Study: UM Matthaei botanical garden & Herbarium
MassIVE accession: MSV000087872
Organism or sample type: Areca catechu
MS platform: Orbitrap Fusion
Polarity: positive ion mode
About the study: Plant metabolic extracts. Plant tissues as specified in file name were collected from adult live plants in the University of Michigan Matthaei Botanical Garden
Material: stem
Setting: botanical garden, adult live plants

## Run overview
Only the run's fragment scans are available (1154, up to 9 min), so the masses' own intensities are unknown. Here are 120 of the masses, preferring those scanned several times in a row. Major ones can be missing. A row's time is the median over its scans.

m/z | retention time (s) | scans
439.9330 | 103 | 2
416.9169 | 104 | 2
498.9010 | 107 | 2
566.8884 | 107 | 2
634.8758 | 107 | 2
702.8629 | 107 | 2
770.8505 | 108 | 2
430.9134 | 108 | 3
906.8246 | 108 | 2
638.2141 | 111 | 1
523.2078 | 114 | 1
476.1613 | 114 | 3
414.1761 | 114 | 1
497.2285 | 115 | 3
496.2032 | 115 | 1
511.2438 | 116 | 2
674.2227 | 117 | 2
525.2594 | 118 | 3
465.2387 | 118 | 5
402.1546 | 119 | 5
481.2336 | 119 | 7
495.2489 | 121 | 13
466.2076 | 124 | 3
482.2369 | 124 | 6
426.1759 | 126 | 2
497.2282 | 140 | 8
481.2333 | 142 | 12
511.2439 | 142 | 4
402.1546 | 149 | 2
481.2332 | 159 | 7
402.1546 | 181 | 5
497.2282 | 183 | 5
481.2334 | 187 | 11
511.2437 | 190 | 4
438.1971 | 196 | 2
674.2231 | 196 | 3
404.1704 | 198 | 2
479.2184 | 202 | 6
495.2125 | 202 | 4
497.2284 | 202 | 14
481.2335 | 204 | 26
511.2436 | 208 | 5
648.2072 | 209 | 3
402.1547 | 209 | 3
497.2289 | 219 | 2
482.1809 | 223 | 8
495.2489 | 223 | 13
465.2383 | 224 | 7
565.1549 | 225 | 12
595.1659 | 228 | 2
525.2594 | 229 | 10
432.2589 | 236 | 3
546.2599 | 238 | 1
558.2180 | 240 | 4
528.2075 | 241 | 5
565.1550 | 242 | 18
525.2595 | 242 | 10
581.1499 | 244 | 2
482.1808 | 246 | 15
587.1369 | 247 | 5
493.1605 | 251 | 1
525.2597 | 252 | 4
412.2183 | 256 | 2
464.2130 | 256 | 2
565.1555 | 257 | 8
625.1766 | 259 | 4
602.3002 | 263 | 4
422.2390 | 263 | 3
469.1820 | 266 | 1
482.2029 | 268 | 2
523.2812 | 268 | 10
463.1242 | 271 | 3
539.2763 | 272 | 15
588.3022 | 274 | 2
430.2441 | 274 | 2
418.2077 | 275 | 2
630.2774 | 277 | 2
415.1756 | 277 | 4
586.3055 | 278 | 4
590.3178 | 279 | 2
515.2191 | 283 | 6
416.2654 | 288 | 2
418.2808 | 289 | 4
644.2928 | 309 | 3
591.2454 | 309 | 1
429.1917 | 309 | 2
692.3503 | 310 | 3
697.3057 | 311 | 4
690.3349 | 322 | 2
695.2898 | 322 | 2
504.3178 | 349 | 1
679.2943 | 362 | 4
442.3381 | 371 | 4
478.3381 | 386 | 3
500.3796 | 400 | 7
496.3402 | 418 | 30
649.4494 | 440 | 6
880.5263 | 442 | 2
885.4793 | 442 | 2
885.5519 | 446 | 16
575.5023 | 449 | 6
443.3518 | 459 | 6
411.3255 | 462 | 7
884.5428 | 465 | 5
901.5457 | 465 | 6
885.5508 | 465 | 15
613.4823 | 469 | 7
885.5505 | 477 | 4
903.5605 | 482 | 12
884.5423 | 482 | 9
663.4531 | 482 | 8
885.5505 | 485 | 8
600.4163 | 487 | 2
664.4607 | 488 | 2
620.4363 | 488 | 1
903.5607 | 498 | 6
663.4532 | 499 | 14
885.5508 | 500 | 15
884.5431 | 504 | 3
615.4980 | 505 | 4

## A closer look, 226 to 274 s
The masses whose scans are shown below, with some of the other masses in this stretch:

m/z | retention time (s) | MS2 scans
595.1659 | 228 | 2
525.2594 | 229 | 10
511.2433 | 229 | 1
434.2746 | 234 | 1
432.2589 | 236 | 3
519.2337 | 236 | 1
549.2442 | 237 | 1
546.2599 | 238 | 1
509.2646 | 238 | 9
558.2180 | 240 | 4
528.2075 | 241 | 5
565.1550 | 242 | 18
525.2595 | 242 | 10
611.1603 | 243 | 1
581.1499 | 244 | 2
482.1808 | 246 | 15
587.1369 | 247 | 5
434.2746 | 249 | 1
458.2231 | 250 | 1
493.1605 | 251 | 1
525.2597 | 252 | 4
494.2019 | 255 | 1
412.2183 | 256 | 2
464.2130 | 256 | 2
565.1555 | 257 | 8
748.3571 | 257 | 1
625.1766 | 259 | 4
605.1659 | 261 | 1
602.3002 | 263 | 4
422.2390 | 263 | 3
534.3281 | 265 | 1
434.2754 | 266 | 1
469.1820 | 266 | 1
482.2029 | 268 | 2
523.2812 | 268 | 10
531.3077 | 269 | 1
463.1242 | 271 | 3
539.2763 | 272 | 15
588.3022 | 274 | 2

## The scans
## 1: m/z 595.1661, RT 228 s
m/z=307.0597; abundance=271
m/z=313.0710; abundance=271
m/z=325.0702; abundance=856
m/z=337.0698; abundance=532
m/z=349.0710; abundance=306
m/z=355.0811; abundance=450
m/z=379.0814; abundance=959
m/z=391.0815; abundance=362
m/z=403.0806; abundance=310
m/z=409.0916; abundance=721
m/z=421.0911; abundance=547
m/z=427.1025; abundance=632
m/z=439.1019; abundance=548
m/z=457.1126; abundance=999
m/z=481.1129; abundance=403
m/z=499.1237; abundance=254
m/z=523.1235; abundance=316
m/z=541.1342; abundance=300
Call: Vicenin 2, C27H30O15, [M+H]+, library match (level 2). SMILES O=c1cc(-c2ccc(O)cc2)oc2c(C3OC(CO)C(O)C(O)C3O)c(O)c(C3OC(CO)C(O)C(O)C3O)c(O)c12.
Peak assignments: 541.1342 C27H25O12+ (loss of 3 H2O); 523.1235 C27H23O11+; 499.1237 C25H23O11+; 481.1129 C25H21O10+; 457.1126 C23H21O10+ (loss of C4H10O5); 427.1025 C22H19O9+ (loss of C5H12O6); 355.0811 C19H15O7+; 337.0698 C19H13O6+; 325.0702 C18H13O6+; 313.0710 C17H13O6+; 307.0597 C18H11O5+

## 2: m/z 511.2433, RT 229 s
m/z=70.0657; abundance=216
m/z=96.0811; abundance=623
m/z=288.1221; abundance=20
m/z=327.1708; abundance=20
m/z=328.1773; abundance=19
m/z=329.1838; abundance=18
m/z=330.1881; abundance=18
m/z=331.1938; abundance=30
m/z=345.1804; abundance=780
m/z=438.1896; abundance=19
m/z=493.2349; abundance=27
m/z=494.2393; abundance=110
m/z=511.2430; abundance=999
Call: Tentative composition C28H35N2O7+. Estimated probability 0.76.
Structure candidates for C28H34N2O7 [M+H]+, most likely first: CCOC(=O)N1CCC(C2OCc3cc(-c4ccc(C(=O)N5CCOC(CO)C5)cc4)ccc3O2)CC1 (0.10); not listed (0.90)
Peak assignments: 511.2430 precursor; 494.2393 C28H34N2O6+•; 345.1804 C19H25N2O4+ (loss of C9H10O3); 96.0811 C6H10N+; 70.0657 C4H8N+

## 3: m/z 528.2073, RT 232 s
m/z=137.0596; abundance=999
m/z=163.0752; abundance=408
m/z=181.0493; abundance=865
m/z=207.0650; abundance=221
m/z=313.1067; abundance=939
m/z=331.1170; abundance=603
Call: Likely formula C24H30O12 ([M+NH4]+, ion C24H34NO12+). Estimated probability 0.99.
Peak assignments: 331.1170 C18H19O6+ (loss of C6H15NO6); 207.0650 C11H11O4+; 181.0493 C9H9O4+; 163.0752 C10H11O2+; 137.0596 C8H9O2+

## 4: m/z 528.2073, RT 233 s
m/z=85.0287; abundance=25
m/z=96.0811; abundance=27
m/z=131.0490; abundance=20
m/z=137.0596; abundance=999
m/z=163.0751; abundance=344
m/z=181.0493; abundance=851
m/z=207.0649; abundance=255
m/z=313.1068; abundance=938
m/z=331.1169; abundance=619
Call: Likely formula C24H30O12 ([M+NH4]+, ion C24H34NO12+). Estimated probability 0.99.
Peak assignments: 331.1169 C18H19O6+ (loss of C6H15NO6); 207.0649 C11H11O4+; 181.0493 C9H9O4+; 163.0751 C10H11O2+; 137.0596 C8H9O2+

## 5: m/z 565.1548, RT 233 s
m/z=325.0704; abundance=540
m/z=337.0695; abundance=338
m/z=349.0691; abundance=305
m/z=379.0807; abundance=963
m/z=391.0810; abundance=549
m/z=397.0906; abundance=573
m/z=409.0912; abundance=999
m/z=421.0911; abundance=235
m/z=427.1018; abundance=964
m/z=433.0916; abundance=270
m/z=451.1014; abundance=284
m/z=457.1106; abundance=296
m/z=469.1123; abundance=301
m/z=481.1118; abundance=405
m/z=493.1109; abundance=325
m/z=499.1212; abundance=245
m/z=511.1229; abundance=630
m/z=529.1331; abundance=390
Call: [M+H]+, C26H28O14, O=c1cc(-c2ccc(O)cc2)oc2c(C3OC(CO)C(O)C(O)C3O)c(O)c(C3OCC(O)C(O)C3O)c(O)c12, Isoschaftoside [level 2] The spectrum does not separate it from Schaftoside (O=c1cc(-c2ccc(O)cc2)oc2c(C3OCC(O)C(O)C3O)c(O)c(C3OC(CO)C(O)C(O)C3O)c(O)c12).
Peak assignments: 529.1331 C26H25O12+ (loss of 2 H2O); 511.1229 C26H23O11+ (loss of 3 H2O); 481.1118 C25H21O10+; 469.1123 C24H21O10+; 451.1014 C24H19O9+; 433.0916 C24H17O8+; 427.1018 C22H19O9+ (loss of C4H10O5); 421.0911 C23H17O8+; 397.0906 C21H17O8+ (loss of C5H12O6); 337.0695 C19H13O6+; 325.0704 C18H13O6+

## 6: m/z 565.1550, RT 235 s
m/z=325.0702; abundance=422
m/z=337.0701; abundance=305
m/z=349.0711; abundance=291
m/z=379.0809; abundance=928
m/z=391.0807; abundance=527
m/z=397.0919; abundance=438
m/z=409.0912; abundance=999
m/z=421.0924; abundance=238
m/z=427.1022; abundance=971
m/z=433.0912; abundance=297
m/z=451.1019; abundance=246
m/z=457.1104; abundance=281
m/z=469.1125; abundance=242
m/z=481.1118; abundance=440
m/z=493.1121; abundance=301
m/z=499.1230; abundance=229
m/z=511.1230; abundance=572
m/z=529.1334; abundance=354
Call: Putatively Isoschaftoside (C26H28O14, [M+H]+): O=c1cc(-c2ccc(O)cc2)oc2c(C3OC(CO)C(O)C(O)C3O)c(O)c(C3OCC(O)C(O)C3O)c(O)c12 The spectrum does not separate it from Schaftoside (O=c1cc(-c2ccc(O)cc2)oc2c(C3OCC(O)C(O)C3O)c(O)c(C3OC(CO)C(O)C(O)C3O)c(O)c12).
Peak assignments: 529.1334 C26H25O12+ (loss of 2 H2O); 511.1230 C26H23O11+ (loss of 3 H2O); 499.1230 C25H23O11+; 493.1121 C26H21O10+; 481.1118 C25H21O10+; 469.1125 C24H21O10+; 451.1019 C24H19O9+; 433.0912 C24H17O8+; 427.1022 C22H19O9+ (loss of C4H10O5); 421.0924 C23H17O8+; 397.0919 C21H17O8+ (loss of C5H12O6); 337.0701 C19H13O6+; 325.0702 C18H13O6+

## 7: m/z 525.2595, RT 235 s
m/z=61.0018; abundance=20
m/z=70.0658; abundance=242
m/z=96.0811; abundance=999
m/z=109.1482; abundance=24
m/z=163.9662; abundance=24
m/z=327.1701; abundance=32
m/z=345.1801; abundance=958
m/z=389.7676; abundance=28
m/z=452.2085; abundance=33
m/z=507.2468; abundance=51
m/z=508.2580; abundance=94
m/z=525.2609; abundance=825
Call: Tentative composition C29H37N2O7+. Estimated probability 0.74.
Peak assignments: 525.2609 precursor; 345.1801 C19H25N2O4+ (loss of C10H12O3); 96.0811 C6H10N+; 70.0658 C4H8N+

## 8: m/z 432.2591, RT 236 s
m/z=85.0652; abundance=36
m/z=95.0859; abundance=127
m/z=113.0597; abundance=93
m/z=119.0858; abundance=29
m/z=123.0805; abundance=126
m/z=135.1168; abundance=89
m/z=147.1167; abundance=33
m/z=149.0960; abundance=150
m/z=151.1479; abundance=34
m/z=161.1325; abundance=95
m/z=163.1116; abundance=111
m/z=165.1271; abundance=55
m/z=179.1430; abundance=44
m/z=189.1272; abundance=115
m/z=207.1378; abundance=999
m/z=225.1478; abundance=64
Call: Likely formula C21H34O8 ([M+NH4]+, ion C21H38NO8+). Estimated probability 0.95.
Peak assignments: 225.1478 C13H21O3+; 207.1378 C13H19O2+; 189.1272 C13H17O+; 179.1430 C12H19O+; 165.1271 C11H17O+; 163.1116 C11H15O+; 161.1325 C12H17+; 149.0960 C10H13O+; 135.1168 C10H15+; 123.0805 C8H11O+; 113.0597 C6H9O2+; 95.0859 C7H11+

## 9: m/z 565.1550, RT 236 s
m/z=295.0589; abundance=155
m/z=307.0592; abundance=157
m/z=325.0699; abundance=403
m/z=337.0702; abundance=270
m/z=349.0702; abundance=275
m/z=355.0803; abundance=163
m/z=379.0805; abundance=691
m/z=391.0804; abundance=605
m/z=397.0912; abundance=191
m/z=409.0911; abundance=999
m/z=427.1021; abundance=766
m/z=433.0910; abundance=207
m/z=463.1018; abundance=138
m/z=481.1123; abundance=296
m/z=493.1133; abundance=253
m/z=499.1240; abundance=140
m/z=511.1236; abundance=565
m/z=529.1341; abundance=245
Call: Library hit: Isoschaftoside; C26H28O14; [M+H]+; O=c1cc(-c2ccc(O)cc2)oc2c(C3OC(CO)C(O)C(O)C3O)c(O)c(C3OCC(O)C(O)C3O)c(O)c12. Ambiguous: Schaftoside (O=c1cc(-c2ccc(O)cc2)oc2c(C3OCC(O)C(O)C3O)c(O)c(C3OC(CO)C(O)C(O)C3O)c(O)c12) fits too.
Peak assignments: 529.1341 C26H25O12+ (loss of 2 H2O); 511.1236 C26H23O11+ (loss of 3 H2O); 499.1240 C25H23O11+; 493.1133 C26H21O10+; 481.1123 C25H21O10+; 463.1018 C25H19O9+; 433.0910 C24H17O8+; 427.1021 C22H19O9+ (loss of C4H10O5); 397.0912 C21H17O8+ (loss of C5H12O6); 355.0803 C19H15O7+; 337.0702 C19H13O6+; 325.0699 C18H13O6+; 307.0592 C18H11O5+

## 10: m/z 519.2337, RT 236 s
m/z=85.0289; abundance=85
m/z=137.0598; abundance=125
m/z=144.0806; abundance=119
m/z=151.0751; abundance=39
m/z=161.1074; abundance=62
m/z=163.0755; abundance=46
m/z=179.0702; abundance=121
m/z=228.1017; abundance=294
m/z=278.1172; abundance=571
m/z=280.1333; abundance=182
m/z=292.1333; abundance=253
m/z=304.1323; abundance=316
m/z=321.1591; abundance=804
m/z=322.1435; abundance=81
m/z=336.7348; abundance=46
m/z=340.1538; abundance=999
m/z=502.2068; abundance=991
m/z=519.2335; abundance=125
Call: Tentative composition C26H35N2O9+. Estimated probability 0.86.
Peak assignments: 519.2335 precursor; 502.2068 C26H32NO9+ (loss of NH3); 340.1538 C20H22NO4+ (loss of C6H13NO5); 322.1435 C20H20NO3+ (loss of C6H15NO6); 321.1591 C20H21N2O2+ (loss of C6H14O7); 292.1333 C19H18NO2+; 280.1333 C18H18NO2+; 278.1172 C18H16NO2+; 228.1017 C14H14NO2+; 179.0702 C10H11O3+; 163.0755 C10H11O2+; 161.1074 C10H13N2+; 144.0806 C10H10N+; 137.0598 C8H9O2+; 85.0289 C4H5O2+

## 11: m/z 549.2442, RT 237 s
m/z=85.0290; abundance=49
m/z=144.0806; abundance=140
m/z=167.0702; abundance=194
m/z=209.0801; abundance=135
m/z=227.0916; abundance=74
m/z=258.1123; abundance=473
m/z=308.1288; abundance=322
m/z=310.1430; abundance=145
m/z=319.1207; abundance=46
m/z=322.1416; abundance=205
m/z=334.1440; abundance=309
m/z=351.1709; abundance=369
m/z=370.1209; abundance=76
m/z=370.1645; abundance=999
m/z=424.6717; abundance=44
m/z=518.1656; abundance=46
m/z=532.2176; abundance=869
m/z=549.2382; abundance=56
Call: Tentative composition C27H37N2O10+. Estimated probability 0.61.
Peak assignments: 549.2382 precursor; 532.2176 C27H34NO10+ (loss of NH3); 370.1645 C21H24NO5+ (loss of C6H13NO5); 351.1709 C21H23N2O3+ (loss of C6H14O7); 322.1416 C17H22O6+•; 310.1430 C19H20NO3+; 308.1288 C19H18NO3+; 258.1123 C15H16NO3+; 227.0916 C11H15O5+; 209.0801 C11H13O4+; 167.0702 C9H11O3+; 144.0806 C10H10N+; 85.0290 C4H5O2+

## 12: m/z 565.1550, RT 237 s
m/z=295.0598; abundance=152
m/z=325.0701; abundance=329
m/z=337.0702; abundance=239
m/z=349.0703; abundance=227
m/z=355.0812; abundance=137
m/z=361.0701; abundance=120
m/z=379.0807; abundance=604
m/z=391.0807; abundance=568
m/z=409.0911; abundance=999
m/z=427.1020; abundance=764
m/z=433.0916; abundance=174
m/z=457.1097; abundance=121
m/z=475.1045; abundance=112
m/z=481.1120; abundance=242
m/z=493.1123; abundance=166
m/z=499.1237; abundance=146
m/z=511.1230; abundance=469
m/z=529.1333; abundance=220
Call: [M+H]+ of Isoschaftoside (C26H28O14); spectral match. O=c1cc(-c2ccc(O)cc2)oc2c(C3OC(CO)C(O)C(O)C3O)c(O)c(C3OCC(O)C(O)C3O)c(O)c12 Alternative with the same formula: Schaftoside (O=c1cc(-c2ccc(O)cc2)oc2c(C3OCC(O)C(O)C3O)c(O)c(C3OC(CO)C(O)C(O)C3O)c(O)c12).
Peak assignments: 529.1333 C26H25O12+ (loss of 2 H2O); 511.1230 C26H23O11+ (loss of 3 H2O); 499.1237 C25H23O11+; 493.1123 C26H21O10+; 481.1120 C25H21O10+; 475.1045 C26H19O9+; 433.0916 C24H17O8+; 427.1020 C22H19O9+ (loss of C4H10O5); 355.0812 C19H15O7+; 337.0702 C19H13O6+; 325.0701 C18H13O6+; 295.0598 C17H11O5+

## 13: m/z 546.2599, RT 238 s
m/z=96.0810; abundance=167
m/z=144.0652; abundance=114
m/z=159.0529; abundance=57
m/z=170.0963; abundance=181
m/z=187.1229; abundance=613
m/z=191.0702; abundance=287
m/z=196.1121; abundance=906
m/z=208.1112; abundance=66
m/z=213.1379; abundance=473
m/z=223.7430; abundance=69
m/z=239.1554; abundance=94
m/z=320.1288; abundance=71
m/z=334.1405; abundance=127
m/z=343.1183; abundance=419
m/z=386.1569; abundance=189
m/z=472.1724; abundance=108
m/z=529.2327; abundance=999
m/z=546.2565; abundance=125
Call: Losses from the precursor: NH3 to 529.2327. Tentative formulas, best first: C31H36N3O6+ 0.79; C28H37FN3O7+ 0.12; C26H41N3NaO6S+ 0.09. If C31H36N3O6+: fragment formulas: 529.2327 C31H33N2O6+, 343.1183 C19H19O6+, 334.1405 C16H20N3O5+, 320.1288 C20H18NO3+, 239.1554 C16H19N2+, 213.1379 C14H17N2+, 208.1112 C15H14N+, 196.1121 C14H14N+, 191.0702 C11H11O3+, 187.1229 C12H15N2+, 170.0963 C12H12N+, 144.0652 C6H10NO3+, 96.0810 C6H10N+. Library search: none.

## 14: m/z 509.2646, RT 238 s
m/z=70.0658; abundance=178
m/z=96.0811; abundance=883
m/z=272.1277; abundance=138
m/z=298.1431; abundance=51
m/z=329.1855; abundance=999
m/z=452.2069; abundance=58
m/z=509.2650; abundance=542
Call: Likely formula C29H36N2O6 ([M+H]+, ion C29H37N2O6+). Estimated probability 0.70.
Peak assignments: 509.2650 precursor; 452.2069 C26H30NO6+ (loss of C3H7N); 329.1855 C19H25N2O3+ (loss of C10H12O3); 298.1431 C18H20NO3+; 272.1277 C16H18NO3+; 96.0811 C6H10N+; 70.0658 C4H8N+

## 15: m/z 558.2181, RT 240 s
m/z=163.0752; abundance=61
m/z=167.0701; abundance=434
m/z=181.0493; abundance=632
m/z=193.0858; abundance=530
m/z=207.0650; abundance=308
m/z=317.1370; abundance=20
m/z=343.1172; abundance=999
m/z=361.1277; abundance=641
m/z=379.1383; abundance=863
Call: Likely formula C25H32O13 ([M+NH4]+, ion C25H36NO13+). Estimated probability 0.99.
Peak assignments: 379.1383 C19H23O8+ (loss of C6H13NO5); 361.1277 C19H21O7+ (loss of C6H15NO6); 207.0650 C11H11O4+; 193.0858 C11H13O3+; 181.0493 C9H9O4+; 167.0701 C9H11O3+; 163.0752 C10H11O2+

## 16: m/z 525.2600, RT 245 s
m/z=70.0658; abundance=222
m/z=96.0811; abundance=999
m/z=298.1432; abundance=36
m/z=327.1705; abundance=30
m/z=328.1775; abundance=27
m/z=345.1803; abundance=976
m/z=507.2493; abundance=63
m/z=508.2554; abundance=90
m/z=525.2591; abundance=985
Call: Tentative composition C29H37N2O7+. Estimated probability 0.74.
Peak assignments: 525.2591 precursor; 507.2493 C29H35N2O6+ (loss of H2O); 345.1803 C19H25N2O4+ (loss of C10H12O3); 96.0811 C6H10N+; 70.0658 C4H8N+

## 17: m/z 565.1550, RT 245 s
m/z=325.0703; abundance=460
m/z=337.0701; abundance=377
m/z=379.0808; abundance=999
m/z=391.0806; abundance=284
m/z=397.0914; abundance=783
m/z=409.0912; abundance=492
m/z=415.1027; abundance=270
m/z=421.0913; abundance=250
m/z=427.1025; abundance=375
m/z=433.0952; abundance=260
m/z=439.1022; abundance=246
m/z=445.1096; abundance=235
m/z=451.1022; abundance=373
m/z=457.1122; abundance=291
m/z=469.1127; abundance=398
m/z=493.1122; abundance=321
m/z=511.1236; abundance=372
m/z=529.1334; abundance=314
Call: The ion is C26H29O14+. Estimated probability 1.00.
Peak assignments: 529.1334 C26H25O12+ (loss of 2 H2O); 511.1236 C26H23O11+ (loss of 3 H2O); 493.1122 C26H21O10+; 469.1127 C24H21O10+; 457.1122 C23H21O10+ (loss of C3H8O4); 451.1022 C24H19O9+; 439.1022 C23H19O9+; 427.1025 C22H19O9+ (loss of C4H10O5); 421.0913 C23H17O8+; 415.1027 C21H19O9+ (loss of C5H10O5); 397.0914 C21H17O8+ (loss of C5H12O6); 337.0701 C19H13O6+; 325.0703 C18H13O6+

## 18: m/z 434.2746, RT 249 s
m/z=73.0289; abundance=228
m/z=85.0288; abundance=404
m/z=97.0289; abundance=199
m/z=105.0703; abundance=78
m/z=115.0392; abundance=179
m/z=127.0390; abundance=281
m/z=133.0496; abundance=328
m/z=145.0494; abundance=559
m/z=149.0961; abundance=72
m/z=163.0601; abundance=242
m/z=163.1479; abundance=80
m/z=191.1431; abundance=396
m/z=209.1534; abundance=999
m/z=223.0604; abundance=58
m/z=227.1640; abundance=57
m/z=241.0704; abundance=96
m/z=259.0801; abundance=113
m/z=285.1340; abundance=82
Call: Tentative composition C21H40NO8+. Estimated probability 0.69.
Peak assignments: 227.1640 C13H23O3+; 223.0604 C11H11O5+; 209.1534 C13H21O2+; 191.1431 C13H19O+; 163.1479 C12H19+; 163.0601 C6H11O5+; 149.0961 C10H13O+; 145.0494 C6H9O4+; 133.0496 C5H9O4+; 127.0390 C6H7O3+; 115.0392 C5H7O3+; 105.0703 C8H9+; 97.0289 C5H5O2+; 85.0288 C4H5O2+; 73.0289 C3H5O2+

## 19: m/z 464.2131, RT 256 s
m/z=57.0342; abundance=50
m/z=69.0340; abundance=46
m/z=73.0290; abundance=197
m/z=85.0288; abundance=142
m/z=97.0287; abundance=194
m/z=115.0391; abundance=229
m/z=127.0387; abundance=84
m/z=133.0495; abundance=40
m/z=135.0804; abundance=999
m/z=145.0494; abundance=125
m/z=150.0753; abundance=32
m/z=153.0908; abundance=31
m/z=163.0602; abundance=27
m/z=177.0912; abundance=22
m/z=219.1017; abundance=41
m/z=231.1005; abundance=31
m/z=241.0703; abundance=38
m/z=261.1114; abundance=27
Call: Tentatively COc1ccc(CCOC2OC(COC3OC(CO)C(O)C3O)C(O)C(O)C2O)cc1 or a related isomer (C20H30O11, [M+NH4]+). Estimated probability 0.51.
Structure candidates for C20H30O11 [M+NH4]+, most likely first: COc1ccc(CCOC2OC(COC3OC(CO)C(O)C3O)C(O)C(O)C2O)cc1 (0.36); COc1ccc(CCOC2OC(COC3OCC(O)C(O)C3O)C(O)C(O)C2O)cc1 (0.04); not listed (0.60)
Peak assignments: 219.1017 C13H15O3+; 145.0494 C6H9O4+; 135.0804 C9H11O+; 133.0495 C5H9O4+; 127.0387 C6H7O3+; 115.0391 C5H7O3+; 97.0287 C5H5O2+; 85.0288 C4H5O2+; 73.0290 C3H5O2+; 69.0340 C4H5O+; 57.0342 C3H5O+

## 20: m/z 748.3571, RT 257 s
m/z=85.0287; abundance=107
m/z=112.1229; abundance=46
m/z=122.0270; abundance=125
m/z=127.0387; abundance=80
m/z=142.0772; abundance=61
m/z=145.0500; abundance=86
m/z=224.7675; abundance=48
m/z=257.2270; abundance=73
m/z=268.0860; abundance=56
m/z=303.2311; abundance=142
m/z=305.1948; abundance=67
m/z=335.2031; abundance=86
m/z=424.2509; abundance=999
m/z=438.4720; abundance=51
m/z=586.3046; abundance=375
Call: Losses from the precursor: C6H10O5 to 586.3046, C12H20O10 to 424.2509. By mass alone: 85.0287 C4H5O2+. No formula scored well. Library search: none.

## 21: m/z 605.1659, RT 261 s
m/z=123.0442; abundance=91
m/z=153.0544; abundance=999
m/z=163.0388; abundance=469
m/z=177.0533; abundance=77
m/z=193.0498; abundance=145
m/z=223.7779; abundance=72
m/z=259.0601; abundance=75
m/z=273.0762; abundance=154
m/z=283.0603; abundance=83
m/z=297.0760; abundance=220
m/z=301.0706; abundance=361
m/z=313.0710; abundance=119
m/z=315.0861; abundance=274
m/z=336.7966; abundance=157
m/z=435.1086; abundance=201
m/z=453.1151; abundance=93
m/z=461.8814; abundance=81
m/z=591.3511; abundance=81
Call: Likely formula C32H28O12 ([M+H]+, ion C32H29O12+). Estimated probability 0.87.
Peak assignments: 435.1086 C24H19O8+ (loss of C8H10O4); 315.0861 C17H15O6+; 313.0710 C17H13O6+; 301.0706 C16H13O6+; 297.0760 C17H13O5+; 283.0603 C16H11O5+; 273.0762 C15H13O5+; 259.0601 C14H11O5+; 193.0498 C10H9O4+; 163.0388 C9H7O3+; 153.0544 C8H9O3+; 123.0442 C7H7O2+

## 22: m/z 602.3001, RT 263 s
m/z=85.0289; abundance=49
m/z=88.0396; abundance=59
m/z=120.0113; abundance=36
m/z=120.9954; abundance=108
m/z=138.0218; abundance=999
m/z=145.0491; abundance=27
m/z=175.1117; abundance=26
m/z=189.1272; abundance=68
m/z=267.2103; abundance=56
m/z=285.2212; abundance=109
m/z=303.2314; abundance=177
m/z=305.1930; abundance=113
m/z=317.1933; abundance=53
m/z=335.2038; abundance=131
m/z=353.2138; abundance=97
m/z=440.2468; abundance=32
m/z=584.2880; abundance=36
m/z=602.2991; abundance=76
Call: By mass alone: 88.0396 C3H6NO2+. Tentative formulas, best first: C29H48NO10S+ 0.28. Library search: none.

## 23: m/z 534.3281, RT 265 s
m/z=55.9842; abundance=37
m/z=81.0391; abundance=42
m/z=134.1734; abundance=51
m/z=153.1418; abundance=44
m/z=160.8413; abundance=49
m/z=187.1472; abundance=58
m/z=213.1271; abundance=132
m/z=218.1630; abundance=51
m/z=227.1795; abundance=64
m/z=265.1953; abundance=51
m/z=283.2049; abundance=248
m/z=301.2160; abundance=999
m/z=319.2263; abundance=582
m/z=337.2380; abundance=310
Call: Likely formula C26H44O10 ([M+NH4]+, ion C26H48NO10+). Some main peaks are unassigned, so the spectrum may be mixed.

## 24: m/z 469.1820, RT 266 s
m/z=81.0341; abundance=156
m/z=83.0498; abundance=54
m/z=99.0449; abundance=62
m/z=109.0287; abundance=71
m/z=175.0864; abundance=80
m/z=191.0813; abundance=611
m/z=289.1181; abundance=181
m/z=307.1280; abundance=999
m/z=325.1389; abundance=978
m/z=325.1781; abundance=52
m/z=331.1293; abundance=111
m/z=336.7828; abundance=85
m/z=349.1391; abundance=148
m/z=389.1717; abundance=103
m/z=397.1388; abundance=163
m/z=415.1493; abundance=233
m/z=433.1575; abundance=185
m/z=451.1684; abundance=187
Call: Tentative composition C21H29N2O10+. Estimated probability 0.85.
Peak assignments: 415.1493 C21H23N2O7+ (loss of 3 H2O); 397.1388 C21H21N2O6+; 389.1717 C20H25N2O6+ (loss of CH4O4); 349.1391 C17H21N2O6+ (loss of C4H8O4); 331.1293 C17H19N2O5+ (loss of C4H10O5); 325.1389 C15H21N2O6+ (loss of C6H8O4); 307.1280 C15H19N2O5+ (loss of C6H10O5); 289.1181 C15H17N2O4+ (loss of C6H12O6); 191.0813 C10H11N2O2+; 175.0864 C10H11N2O+; 109.0287 C6H5O2+; 99.0449 C5H7O2+; 83.0498 C5H7O+; 81.0341 C5H5O+

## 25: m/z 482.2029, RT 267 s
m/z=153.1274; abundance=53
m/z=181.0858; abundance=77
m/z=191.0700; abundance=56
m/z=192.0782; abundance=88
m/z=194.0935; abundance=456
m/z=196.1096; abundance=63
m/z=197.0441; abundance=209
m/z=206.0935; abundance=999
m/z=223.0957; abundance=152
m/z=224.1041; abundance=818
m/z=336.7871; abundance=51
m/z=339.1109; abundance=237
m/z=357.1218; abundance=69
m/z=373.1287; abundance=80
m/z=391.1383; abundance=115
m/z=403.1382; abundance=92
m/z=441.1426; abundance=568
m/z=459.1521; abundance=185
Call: Tentative composition C23H32NO10+. This scan alone may not settle the call. Estimated probability 0.82.
Peak assignments: 403.1382 C21H23O8+; 391.1383 C20H23O8+ (loss of C3H9NO2); 373.1287 C20H21O7+; 224.1041 C12H16O4+•; 223.0957 C12H15O4+; 206.0935 C12H14O3+•; 197.0441 C9H9O5+; 194.0935 C11H14O3+•; 191.0700 C11H11O3+; 181.0858 C10H13O3+; 153.1274 C10H17O+

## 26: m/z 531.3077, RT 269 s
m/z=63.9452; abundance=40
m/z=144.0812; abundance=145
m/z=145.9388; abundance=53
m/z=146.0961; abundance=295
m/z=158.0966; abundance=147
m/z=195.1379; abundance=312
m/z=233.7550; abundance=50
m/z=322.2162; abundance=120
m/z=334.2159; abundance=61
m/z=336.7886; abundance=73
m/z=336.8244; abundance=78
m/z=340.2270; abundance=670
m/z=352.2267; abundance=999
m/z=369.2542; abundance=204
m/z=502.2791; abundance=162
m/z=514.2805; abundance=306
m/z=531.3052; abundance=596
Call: Losses from the precursor: NH3 to 514.2805, C6H10O5 to 369.2542. By mass alone: 158.0966 C11H12N+, 146.0961 C10H12N+, 144.0812 C10H10N+. Tentative formulas, best first: C29H43N2O7+ 0.31; C30H47N2O2S2+ 0.09. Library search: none.

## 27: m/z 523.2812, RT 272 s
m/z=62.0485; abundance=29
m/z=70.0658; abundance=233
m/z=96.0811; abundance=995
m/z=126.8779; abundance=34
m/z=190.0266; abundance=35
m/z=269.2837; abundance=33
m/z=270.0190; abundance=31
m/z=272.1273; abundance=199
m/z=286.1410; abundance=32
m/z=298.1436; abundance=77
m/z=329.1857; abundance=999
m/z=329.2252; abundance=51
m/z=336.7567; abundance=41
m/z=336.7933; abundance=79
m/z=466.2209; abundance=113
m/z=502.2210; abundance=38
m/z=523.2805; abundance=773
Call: By mass alone: 96.0811 C6H10N+, 70.0658 C4H8N+. Possible markers: 70.0658 (proline immonium). Tentative formulas, best first: C30H39N2O6+ 0.12. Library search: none.

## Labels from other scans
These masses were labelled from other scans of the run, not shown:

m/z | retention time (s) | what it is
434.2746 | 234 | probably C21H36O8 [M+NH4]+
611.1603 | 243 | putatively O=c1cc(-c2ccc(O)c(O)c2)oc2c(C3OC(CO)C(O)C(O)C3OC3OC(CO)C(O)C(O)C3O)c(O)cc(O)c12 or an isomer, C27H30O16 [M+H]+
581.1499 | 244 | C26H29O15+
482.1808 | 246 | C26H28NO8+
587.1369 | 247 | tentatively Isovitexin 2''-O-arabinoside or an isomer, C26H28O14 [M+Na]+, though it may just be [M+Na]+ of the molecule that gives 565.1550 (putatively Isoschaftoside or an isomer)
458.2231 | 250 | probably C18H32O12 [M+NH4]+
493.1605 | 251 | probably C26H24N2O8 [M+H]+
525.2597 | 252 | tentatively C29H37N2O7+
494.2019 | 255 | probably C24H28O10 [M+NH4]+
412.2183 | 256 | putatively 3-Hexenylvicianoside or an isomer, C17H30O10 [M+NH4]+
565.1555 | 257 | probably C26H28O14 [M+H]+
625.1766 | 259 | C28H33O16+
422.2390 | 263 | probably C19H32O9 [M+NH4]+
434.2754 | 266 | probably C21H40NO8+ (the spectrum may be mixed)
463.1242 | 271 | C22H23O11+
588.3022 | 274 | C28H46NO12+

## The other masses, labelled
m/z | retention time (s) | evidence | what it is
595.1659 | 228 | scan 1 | putatively Vicenin 2, C27H30O15 [M+H]+
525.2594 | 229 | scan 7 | tentatively C29H37N2O7+
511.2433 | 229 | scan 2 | tentatively C28H35N2O7+
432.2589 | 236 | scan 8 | probably C21H34O8 [M+NH4]+
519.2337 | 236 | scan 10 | tentatively C26H35N2O9+
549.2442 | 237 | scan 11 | tentatively C27H37N2O10+
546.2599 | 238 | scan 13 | unlabelled
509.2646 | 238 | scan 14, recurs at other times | probably C29H36N2O6 [M+H]+ (perhaps background, or a peak's tail)
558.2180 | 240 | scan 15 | probably C25H32O13 [M+NH4]+
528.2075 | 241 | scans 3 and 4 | probably C24H30O12 [M+NH4]+
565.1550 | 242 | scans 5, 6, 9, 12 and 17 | putatively Isoschaftoside or an isomer, C26H28O14 [M+H]+
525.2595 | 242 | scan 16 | tentatively C29H37N2O7+
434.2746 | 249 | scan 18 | tentatively C21H40NO8+
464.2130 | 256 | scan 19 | tentatively COc1ccc(CCOC2OC(COC3OC(CO)C(O)C3O)C(O)C(O)C2O)cc1 or an isomer, C20H30O11 [M+NH4]+
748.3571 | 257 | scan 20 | unlabelled
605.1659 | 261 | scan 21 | probably C32H28O12 [M+H]+
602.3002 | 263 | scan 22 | unlabelled
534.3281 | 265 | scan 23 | probably C26H44O10 [M+NH4]+ (the spectrum may be mixed)
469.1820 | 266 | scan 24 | tentatively C21H29N2O10+
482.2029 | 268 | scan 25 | tentatively C23H32NO10+
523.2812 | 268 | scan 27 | unlabelled
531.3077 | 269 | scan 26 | unlabelled
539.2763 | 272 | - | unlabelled